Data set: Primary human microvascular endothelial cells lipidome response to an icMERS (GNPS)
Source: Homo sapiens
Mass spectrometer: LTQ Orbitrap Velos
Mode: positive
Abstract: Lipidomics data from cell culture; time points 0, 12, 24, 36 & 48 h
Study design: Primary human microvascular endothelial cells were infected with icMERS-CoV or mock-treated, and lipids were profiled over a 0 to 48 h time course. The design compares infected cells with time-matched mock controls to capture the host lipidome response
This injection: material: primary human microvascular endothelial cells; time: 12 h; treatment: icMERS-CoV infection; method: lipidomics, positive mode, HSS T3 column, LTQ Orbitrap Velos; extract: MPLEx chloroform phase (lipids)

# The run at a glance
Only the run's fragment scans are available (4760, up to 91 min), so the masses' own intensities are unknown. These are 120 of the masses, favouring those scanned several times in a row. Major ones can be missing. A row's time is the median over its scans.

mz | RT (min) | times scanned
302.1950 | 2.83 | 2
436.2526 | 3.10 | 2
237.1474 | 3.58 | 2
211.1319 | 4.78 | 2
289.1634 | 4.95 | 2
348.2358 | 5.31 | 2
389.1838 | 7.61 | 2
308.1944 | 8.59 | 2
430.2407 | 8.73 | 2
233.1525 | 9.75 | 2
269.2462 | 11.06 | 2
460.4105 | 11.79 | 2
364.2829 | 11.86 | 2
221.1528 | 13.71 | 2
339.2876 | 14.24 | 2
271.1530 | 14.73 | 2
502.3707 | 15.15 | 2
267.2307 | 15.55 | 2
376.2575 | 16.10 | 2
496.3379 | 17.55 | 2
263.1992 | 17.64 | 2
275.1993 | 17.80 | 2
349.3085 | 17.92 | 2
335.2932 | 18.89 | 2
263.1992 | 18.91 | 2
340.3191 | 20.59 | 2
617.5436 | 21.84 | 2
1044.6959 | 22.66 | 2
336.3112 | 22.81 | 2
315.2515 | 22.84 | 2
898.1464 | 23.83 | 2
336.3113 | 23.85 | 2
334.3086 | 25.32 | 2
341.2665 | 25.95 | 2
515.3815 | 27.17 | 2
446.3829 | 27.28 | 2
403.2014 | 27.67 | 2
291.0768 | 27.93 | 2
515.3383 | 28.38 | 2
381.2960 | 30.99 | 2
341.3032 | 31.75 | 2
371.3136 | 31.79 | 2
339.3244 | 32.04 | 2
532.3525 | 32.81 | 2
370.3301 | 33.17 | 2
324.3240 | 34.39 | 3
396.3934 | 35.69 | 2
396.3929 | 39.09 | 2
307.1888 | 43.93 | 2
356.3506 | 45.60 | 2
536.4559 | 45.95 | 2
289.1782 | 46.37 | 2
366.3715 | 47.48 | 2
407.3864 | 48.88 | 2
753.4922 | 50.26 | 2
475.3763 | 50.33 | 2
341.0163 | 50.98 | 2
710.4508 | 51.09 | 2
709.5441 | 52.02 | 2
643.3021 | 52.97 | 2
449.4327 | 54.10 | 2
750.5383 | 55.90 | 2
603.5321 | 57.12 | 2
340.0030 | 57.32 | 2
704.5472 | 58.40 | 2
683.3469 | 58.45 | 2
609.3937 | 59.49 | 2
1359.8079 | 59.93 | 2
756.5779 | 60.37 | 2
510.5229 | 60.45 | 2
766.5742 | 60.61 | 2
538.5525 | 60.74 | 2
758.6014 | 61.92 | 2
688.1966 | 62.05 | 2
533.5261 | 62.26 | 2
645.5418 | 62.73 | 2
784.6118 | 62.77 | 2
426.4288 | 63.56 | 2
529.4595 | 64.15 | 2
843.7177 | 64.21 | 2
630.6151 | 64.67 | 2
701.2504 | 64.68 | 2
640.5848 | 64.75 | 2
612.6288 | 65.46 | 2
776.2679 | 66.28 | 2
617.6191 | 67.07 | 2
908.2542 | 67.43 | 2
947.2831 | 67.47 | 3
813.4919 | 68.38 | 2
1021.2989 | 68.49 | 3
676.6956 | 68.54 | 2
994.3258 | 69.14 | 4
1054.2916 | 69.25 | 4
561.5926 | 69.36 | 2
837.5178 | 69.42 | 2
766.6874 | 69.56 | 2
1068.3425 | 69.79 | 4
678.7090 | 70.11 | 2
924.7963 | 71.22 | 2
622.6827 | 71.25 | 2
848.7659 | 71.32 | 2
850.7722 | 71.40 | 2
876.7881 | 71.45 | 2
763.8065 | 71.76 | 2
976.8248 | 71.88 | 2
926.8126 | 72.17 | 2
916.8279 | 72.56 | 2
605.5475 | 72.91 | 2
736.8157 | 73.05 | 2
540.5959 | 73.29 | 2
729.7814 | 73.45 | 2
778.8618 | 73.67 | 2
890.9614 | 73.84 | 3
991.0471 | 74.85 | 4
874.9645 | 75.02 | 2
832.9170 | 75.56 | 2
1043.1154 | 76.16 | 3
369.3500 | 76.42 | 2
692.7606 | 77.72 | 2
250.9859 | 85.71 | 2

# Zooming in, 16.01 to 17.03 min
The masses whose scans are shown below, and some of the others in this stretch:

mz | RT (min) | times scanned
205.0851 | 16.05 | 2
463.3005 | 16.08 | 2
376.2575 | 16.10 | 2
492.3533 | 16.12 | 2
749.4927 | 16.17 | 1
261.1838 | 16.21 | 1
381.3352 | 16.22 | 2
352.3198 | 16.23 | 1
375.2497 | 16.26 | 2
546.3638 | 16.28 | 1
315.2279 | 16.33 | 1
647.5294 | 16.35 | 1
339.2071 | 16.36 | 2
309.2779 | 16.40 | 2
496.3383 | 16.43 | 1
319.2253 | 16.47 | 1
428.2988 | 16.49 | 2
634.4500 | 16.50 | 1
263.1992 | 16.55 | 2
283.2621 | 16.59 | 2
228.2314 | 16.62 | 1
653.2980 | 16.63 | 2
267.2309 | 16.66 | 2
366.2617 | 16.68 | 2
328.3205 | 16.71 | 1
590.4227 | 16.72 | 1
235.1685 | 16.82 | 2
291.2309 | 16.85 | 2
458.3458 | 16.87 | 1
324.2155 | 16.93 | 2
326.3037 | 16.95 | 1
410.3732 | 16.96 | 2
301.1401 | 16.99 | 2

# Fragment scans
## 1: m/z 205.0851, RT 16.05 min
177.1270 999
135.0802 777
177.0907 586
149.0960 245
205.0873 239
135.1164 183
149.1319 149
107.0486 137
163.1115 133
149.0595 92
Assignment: Best ion formula, uncertain: C12H13O3+.
Annotated peaks:
205.0873 = C12H13O3+ (precursor)
177.0907 = C11H13O2+ (CO lost)
149.0960 = C10H13O+ (C2O2 lost)
149.0595 = C9H9O2+ (C3H4O lost)
135.0802 = C9H11O+ (C3H2O2 lost)
107.0486 = C7H7O+ (C5H6O2 lost)

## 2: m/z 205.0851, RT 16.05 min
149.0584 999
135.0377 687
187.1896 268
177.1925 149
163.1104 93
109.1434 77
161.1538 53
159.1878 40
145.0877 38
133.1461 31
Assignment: Best ion formula, uncertain: C12H13O3+.

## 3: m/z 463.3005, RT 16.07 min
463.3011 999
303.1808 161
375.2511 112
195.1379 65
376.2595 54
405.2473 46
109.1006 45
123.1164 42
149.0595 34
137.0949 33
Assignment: Likely formula C25H44O6 ([M+Na]+, ion C25H44NaO6+). This ion alone may not settle the call.
Annotated peaks:
463.3011 = C25H44NaO6+ (precursor)
376.2595 = C23H36O4+•
303.1808 = C15H27O6+ (C10H17Na lost)
195.1379 = C12H19O2+
149.0595 = C9H9O2+
137.0949 = C9H13O+
123.1164 = C9H15+
109.1006 = C8H13+

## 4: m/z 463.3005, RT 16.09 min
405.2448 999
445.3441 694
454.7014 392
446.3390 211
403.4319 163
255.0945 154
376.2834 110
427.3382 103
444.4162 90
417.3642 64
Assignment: Ion formula C25H44NaO6+; adduct and structure open. This ion alone may not settle the call. Some main peaks are unassigned, so the spectrum may be mixed.

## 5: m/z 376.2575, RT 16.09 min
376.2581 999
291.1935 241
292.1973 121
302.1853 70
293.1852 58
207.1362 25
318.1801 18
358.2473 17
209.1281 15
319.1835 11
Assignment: Tentatively CC(C)(C)C(=O)Nc1cc(NC(=O)C(C)(C)C)cc(NC(=O)C(C)(C)C)c1 (C21H33N3O3, [M+H]+). Class: Benzene and substituted derivatives.
Annotated peaks:
376.2581 = C21H34N3O3+ (precursor)
358.2473 = C21H32N3O2+ (H2O lost)
318.1801 = C17H24N3O3+ (C4H10 lost)
302.1853 = C17H24N3O2+ (C4H10O lost)
293.1852 = C16H25N2O3+ (C5H9N lost)
291.1935 = C18H27O3+ (C3H7N3 lost)
209.1281 = C11H17N2O2+ (C10H17NO lost)
207.1362 = C13H19O2+ (C8H15N3O lost)
Candidates for C21H33N3O3 [M+H]+, with the chance of each:
CC(C)(C)C(=O)Nc1cc(NC(=O)C(C)(C)C)cc(NC(=O)C(C)(C)C)c1 0.53
CC(C)(C)C(=O)Nc1ccc(NC(=O)C(C)(C)C)c(NC(=O)C(C)(C)C)c1 0.07
CCC1C=CCCC2(CC3CCC4CC5(NC(=N2)N34)OC(C)CCC5O)O1 0.03
none of these 0.37

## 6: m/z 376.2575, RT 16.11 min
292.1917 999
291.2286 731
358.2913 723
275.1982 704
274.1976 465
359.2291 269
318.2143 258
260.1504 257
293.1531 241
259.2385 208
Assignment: Likely formula C21H33N3O3 ([M+H]+, ion C21H34N3O3+). A better scan would help confirm this.
Annotated peaks:
292.1917 = C20H24N2+•
291.2286 = C17H29N3O+•
260.1504 = C15H20N2O2+•
Candidates for C21H33N3O3 [M+H]+, with the chance of each:
CC(C)(C)C(=O)Nc1cc(NC(=O)C(C)(C)C)cc(NC(=O)C(C)(C)C)c1 0.43
CC(C)(C)C(=O)Nc1ccc(NC(=O)C(C)(C)C)c(NC(=O)C(C)(C)C)c1 0.05
CCC1C=CCCC2(CC3CCC4CC5(NC(=N2)N34)OC(C)CCC5O)O1 0.03
none of these 0.49

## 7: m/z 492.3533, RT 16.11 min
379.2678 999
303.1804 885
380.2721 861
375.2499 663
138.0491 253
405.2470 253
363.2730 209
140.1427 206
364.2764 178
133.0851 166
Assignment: Small ions: 140.1427 C9H18N+.

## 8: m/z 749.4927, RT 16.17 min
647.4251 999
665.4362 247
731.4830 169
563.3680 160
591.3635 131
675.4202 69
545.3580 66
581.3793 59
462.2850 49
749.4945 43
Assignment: Precursor loses H2O to 731.4830. Tentative formulas, best first: C44H70NaO8+, score 0.34; C41H69N2O10+, score 0.25.

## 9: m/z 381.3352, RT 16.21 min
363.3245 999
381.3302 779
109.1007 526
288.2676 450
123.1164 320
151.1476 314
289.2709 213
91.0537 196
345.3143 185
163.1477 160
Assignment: Precursor loses H2O to 363.3245, 2 H2O to 345.3143. Small ions: 163.1477 C12H19+, 151.1476 C11H19+, 123.1164 C9H15+, 109.1007 C8H13+, 91.0537 C7H7+. Often a marker: 91.0537 (benzyl or tropylium); isomers are possible.

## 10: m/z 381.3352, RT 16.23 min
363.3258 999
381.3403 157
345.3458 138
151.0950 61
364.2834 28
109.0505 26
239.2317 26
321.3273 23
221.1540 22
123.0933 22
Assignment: Best ion formula, uncertain: C24H45O3+. A better scan would help confirm this.
Annotated peaks:
363.3258 = C24H43O2+ (H2O lost)

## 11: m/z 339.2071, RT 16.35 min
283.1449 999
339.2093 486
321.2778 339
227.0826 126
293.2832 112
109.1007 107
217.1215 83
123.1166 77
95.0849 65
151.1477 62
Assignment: Precursor loses C4H8 to 283.1449. Small ions: 151.1477 C11H19+, 123.1166 C9H15+, 109.1007 C8H13+, 95.0849 C7H11+.

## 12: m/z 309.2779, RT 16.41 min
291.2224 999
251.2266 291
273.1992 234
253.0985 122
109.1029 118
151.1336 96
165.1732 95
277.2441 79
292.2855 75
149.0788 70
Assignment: Best ion formula, uncertain: C20H37O2+. Some main peaks are unassigned, so the spectrum may be mixed.

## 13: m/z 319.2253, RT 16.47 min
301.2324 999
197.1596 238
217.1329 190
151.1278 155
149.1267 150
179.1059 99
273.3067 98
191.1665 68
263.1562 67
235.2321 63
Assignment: Best ion formula, uncertain: C20H31O3+. Some main peaks are unassigned, so the spectrum may be mixed.

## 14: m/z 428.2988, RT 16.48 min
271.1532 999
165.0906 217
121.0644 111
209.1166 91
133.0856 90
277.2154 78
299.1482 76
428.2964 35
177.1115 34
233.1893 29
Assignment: Likely formula C23H38O6 ([M+NH4]+, ion C23H42NO6+). Class: Benzene and substituted derivatives.
Annotated peaks:
428.2964 = C23H42NO6+ (precursor)
299.1482 = C15H23O6+ (C8H19N lost)
277.2154 = C18H29O2+ (C5H13NO4 lost)
271.1532 = C14H23O5+ (C9H19NO lost)
209.1166 = C12H17O3+
165.0906 = C10H13O2+
121.0644 = C8H9O+
Candidates for C23H38O6 [M+NH4]+, with the chance of each:
CC(C)(C)CC(C)(C)c1ccc(OCCOCCOCCOCCOC=O)cc1 (in silico) 0.19
none of these 0.81

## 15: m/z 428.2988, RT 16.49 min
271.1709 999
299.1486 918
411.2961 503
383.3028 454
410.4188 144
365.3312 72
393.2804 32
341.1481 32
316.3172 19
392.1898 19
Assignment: Best ion formula, uncertain: C23H42NO6+.
Annotated peaks:
411.2961 = C23H41NO5+•
299.1486 = C15H23O6+ (C8H19N lost)

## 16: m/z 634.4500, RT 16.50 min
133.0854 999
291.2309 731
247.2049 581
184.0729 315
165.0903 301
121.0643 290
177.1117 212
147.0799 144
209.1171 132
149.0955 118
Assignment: Tentative formulas, best first: C33H64NO10+, score 0.64. If C33H64NO10+: assigned ions: 291.2309 C19H31O2+, 247.2049 C17H27O+, 209.1171 C12H17O3+, 177.1117 C8H17O4+, 165.0903 C10H13O2+, 149.0955 C10H13O+, 147.0799 C10H11O+, 133.0854 C6H13O3+, 121.0643 C8H9O+.

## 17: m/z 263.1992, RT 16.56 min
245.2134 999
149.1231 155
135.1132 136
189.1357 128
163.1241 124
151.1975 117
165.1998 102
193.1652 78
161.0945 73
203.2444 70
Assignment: Ion formula C17H27O2+; adduct and structure open. A better scan would help confirm this. Some main peaks are unassigned, so the spectrum may be mixed.

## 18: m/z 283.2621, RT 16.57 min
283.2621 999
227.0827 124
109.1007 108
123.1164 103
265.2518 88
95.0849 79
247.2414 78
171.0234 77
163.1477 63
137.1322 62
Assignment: Likely formula C18H34O2 ([M+H]+, ion C18H35O2+).
Annotated peaks:
283.2621 = C18H35O2+ (precursor)
265.2518 = C18H33O+ (H2O lost)
247.2414 = C18H31+ (2 H2O lost)
137.1322 = C10H17+ (C8H18O2 lost)
123.1164 = C9H15+ (C9H20O2 lost)
109.1007 = C8H13+ (C10H22O2 lost)
95.0849 = C7H11+ (C11H24O2 lost)

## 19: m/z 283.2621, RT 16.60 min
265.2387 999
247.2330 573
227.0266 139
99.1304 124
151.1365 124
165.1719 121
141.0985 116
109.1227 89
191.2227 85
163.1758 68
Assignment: Best ion formula, uncertain: C18H35O2+. Some main peaks are unassigned, so the spectrum may be mixed.

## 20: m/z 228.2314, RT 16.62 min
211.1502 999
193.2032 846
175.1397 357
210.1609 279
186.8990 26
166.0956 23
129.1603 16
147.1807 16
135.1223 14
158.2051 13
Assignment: Best ion formula, uncertain: C14H30NO+. A better scan would help confirm this. Some main peaks are unassigned, so the spectrum may be mixed.

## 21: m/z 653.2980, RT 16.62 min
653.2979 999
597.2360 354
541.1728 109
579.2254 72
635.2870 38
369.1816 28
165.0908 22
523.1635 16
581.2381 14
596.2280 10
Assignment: Precursor loses H2O to 635.2870, C4H8 to 597.2360. Tentative formulas, best first: C42H41N2O5+, score 0.09.

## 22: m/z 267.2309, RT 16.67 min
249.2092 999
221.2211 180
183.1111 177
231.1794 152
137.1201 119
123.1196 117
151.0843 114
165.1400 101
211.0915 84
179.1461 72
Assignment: Ion formula C17H31O2+; adduct and structure open. A better scan would help confirm this. Some main peaks are unassigned, so the spectrum may be mixed.

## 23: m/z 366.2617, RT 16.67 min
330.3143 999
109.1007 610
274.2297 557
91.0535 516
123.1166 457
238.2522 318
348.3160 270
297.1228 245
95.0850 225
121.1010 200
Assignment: Best ion formula, uncertain: C21H36NO4+.
Annotated peaks:
238.2522 = C16H32N+ (C5H4O4 lost)
123.1166 = C9H15+
121.1010 = C9H13+
109.1007 = C8H13+
95.0850 = C7H11+
91.0535 = C7H7+

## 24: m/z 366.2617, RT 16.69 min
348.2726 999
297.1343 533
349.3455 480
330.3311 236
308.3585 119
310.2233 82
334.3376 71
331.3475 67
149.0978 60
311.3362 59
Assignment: Best ion formula, uncertain: C21H36NO4+. A better scan would help confirm this. Some main peaks are unassigned, so the spectrum may be mixed.

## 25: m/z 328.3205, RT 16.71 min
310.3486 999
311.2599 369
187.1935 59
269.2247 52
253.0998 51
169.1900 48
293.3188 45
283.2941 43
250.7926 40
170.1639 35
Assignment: Best ion formula, uncertain: C20H42NO2+. Some main peaks are unassigned, so the spectrum may be mixed.

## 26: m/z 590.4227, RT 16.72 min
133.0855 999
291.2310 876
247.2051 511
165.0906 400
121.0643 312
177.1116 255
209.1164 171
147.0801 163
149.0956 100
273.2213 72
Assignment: Tentatively CCCCCCCCCc1ccc(OCCOCCOCCOCCOCCOCCOCCOCCO)cc1 or a related isomer (C31H56O9, [M+NH4]+).
Annotated peaks:
291.2310 = C19H31O2+
273.2213 = C19H29O+
247.2051 = C17H27O+
209.1164 = C12H17O3+
165.0906 = C10H13O2+
149.0956 = C10H13O+
147.0801 = C10H11O+
121.0643 = C8H9O+
Candidates for C31H56O9 [M+NH4]+, with the chance of each:
CCCCCCCCCc1ccc(OCCOCCOCCOCCOCCOCCOCCOCCO)cc1 0.24
CCCCCCC(C)(C)c1ccc(OCCOCCOCCOCCOCCOCCOCCOCCO)cc1 0.06
CCC(C)CCC(CC)c1ccc(OCCOCCOCCOCCOCCOCCOCCOCCO)cc1 0.04
CCCCC(CCCC)c1ccc(OCCOCCOCCOCCOCCOCCOCCOCCO)cc1 0.04
CCCCCC(C)(CC)c1ccc(OCCOCCOCCOCCOCCOCCOCCOCCO)cc1 0.03
none of these 0.59

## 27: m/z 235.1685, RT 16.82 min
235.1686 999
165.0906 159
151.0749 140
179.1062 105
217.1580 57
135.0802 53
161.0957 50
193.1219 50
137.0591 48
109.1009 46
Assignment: Likely formula C15H22O2 ([M+H]+, ion C15H23O2+).
Annotated peaks:
235.1686 = C15H23O2+ (precursor)
217.1580 = C15H21O+ (H2O lost)
193.1219 = C12H17O2+ (C3H6 lost)
179.1062 = C11H15O2+ (C4H8 lost)
165.0906 = C10H13O2+ (C5H10 lost)
161.0957 = C11H13O+ (C4H10O lost)
151.0749 = C9H11O2+ (C6H12 lost)
137.0591 = C8H9O2+ (C7H14 lost)
135.0802 = C9H11O+ (C6H12O lost)
109.1009 = C8H13+ (C7H10O2 lost)

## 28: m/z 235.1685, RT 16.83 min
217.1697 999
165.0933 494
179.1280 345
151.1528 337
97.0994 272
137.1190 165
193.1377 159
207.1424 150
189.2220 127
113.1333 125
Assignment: Ion formula C15H23O2+; adduct and structure open. A better scan would help confirm this. Some main peaks are unassigned, so the spectrum may be mixed.

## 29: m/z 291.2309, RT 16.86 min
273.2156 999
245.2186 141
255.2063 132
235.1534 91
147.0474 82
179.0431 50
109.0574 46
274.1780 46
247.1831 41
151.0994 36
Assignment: Likely formula C19H30O2 ([M+H]+, ion C19H31O2+). Some main peaks are unassigned, so the spectrum may be mixed.

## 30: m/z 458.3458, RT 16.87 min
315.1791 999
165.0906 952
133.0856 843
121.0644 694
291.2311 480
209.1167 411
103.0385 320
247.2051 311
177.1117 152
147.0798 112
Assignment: Tentatively CCCCCCC(C)(C)c1ccc(OCCOCCOCCOCCOCCO)cc1 or a related isomer (C25H44O6, [M+NH4]+). Class: Benzene and substituted derivatives.
Annotated peaks:
315.1791 = C16H27O6+ (C9H21N lost)
247.2051 = C17H27O+
209.1167 = C12H17O3+
165.0906 = C10H13O2+
147.0798 = C10H11O+
121.0644 = C8H9O+
103.0385 = C4H7O3+
Candidates for C25H44O6 [M+NH4]+, with the chance of each:
CCCCCCC(C)(C)c1ccc(OCCOCCOCCOCCOCCO)cc1 0.39
CCCCCCCCCc1ccc(OCCOCCOCCOCCOCCO)cc1 0.16
none of these 0.45

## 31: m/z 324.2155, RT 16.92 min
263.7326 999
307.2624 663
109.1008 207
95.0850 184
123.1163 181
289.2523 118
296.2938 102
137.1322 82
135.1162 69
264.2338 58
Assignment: Best ion formula, uncertain: C18H30NO4+. A better scan would help confirm this.

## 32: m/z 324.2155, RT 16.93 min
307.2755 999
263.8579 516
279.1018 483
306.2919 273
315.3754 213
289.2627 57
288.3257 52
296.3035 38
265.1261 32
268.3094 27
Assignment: Best ion formula, uncertain: C18H30NO4+. Some main peaks are unassigned, so the spectrum may be mixed.

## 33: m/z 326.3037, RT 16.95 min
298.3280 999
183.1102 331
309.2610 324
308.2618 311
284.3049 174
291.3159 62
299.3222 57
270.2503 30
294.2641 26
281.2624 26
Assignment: Ion formula C20H40NO2+; adduct and structure open. Some main peaks are unassigned, so the spectrum may be mixed.

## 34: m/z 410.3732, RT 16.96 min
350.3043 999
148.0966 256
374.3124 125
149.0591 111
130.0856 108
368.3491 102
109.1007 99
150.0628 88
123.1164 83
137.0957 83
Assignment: Small ions: 148.0966 C6H14NO3+, 137.0957 C9H13O+, 123.1164 C9H15+, 109.1007 C8H13+.

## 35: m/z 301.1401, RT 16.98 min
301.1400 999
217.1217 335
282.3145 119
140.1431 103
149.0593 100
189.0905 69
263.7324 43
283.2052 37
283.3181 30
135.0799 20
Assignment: Best ion formula, uncertain: C16H22NaO4+. A better scan would help confirm this.
Annotated peaks:
301.1400 = C16H22NaO4+ (precursor)
217.1217 = C14H17O2+ (C2H5NaO2 lost)
189.0905 = C12H13O2+ (C4H9NaO2 lost)
149.0593 = C9H9O2+ (C7H13NaO2 lost)
135.0799 = C9H11O+ (C7H11NaO3 lost)

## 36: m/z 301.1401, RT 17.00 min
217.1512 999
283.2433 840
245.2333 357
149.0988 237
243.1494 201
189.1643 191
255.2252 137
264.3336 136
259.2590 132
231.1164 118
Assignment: Best ion formula, uncertain: C16H22NaO4+.

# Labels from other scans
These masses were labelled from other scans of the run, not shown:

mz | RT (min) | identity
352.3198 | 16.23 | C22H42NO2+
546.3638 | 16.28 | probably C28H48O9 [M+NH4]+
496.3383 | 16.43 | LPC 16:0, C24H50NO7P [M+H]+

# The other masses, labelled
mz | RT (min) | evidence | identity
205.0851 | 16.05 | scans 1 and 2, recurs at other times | tentatively C12H13O3+ (perhaps background, or a peak's tail)
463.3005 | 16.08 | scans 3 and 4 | probably C25H44O6 [M+Na]+
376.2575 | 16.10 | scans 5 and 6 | tentatively CC(C)(C)C(=O)Nc1cc(NC(=O)C(C)(C)C)cc(NC(=O)C(C)(C)C)c1, C21H33N3O3 [M+H]+, usually a lab contaminant
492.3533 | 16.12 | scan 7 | unknown
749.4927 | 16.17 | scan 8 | unknown
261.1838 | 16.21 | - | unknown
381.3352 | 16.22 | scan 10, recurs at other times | tentatively C24H45O3+ (perhaps background, or a peak's tail)
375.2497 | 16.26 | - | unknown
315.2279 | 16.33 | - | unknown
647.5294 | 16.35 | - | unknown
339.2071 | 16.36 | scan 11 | unknown
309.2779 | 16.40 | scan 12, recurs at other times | tentatively C20H37O2+ (the spectrum may be mixed) (perhaps background, or a peak's tail)
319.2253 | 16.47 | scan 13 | tentatively C20H31O3+ (the spectrum may be mixed)
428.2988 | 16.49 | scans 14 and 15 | probably C23H38O6 [M+NH4]+
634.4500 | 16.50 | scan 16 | unknown
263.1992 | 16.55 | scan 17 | probably C17H27O2+ (the spectrum may be mixed)
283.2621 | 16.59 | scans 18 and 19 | probably C18H34O2 [M+H]+
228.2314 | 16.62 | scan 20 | tentatively C14H30NO+ (the spectrum may be mixed)
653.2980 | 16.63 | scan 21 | unknown
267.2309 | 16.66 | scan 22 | probably C17H31O2+ (the spectrum may be mixed)
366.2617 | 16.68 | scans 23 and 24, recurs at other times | tentatively C21H36NO4+ (perhaps background, or a peak's tail)
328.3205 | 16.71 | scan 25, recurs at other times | tentatively C20H42NO2+ (the spectrum may be mixed) (perhaps background, or a peak's tail)
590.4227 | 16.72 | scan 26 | tentatively CCCCCCCCCc1ccc(OCCOCCOCCOCCOCCOCCOCCOCCO)cc1 or an isomer, C31H56O9 [M+NH4]+, usually a lab contaminant
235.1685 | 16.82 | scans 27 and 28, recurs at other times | probably C15H22O2 [M+H]+ (perhaps background, or a peak's tail)
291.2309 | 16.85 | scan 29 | probably C19H30O2 [M+H]+ (the spectrum may be mixed)
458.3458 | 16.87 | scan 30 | tentatively CCCCCCC(C)(C)c1ccc(OCCOCCOCCOCCOCCO)cc1 or an isomer, C25H44O6 [M+NH4]+, usually a lab contaminant
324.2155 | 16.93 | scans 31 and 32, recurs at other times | tentatively C18H30NO4+ (perhaps background, or a peak's tail)
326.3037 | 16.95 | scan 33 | probably C20H40NO2+ (the spectrum may be mixed)
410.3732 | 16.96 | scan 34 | unknown
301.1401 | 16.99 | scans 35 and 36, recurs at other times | tentatively C16H22NaO4+ (perhaps background, or a peak's tail)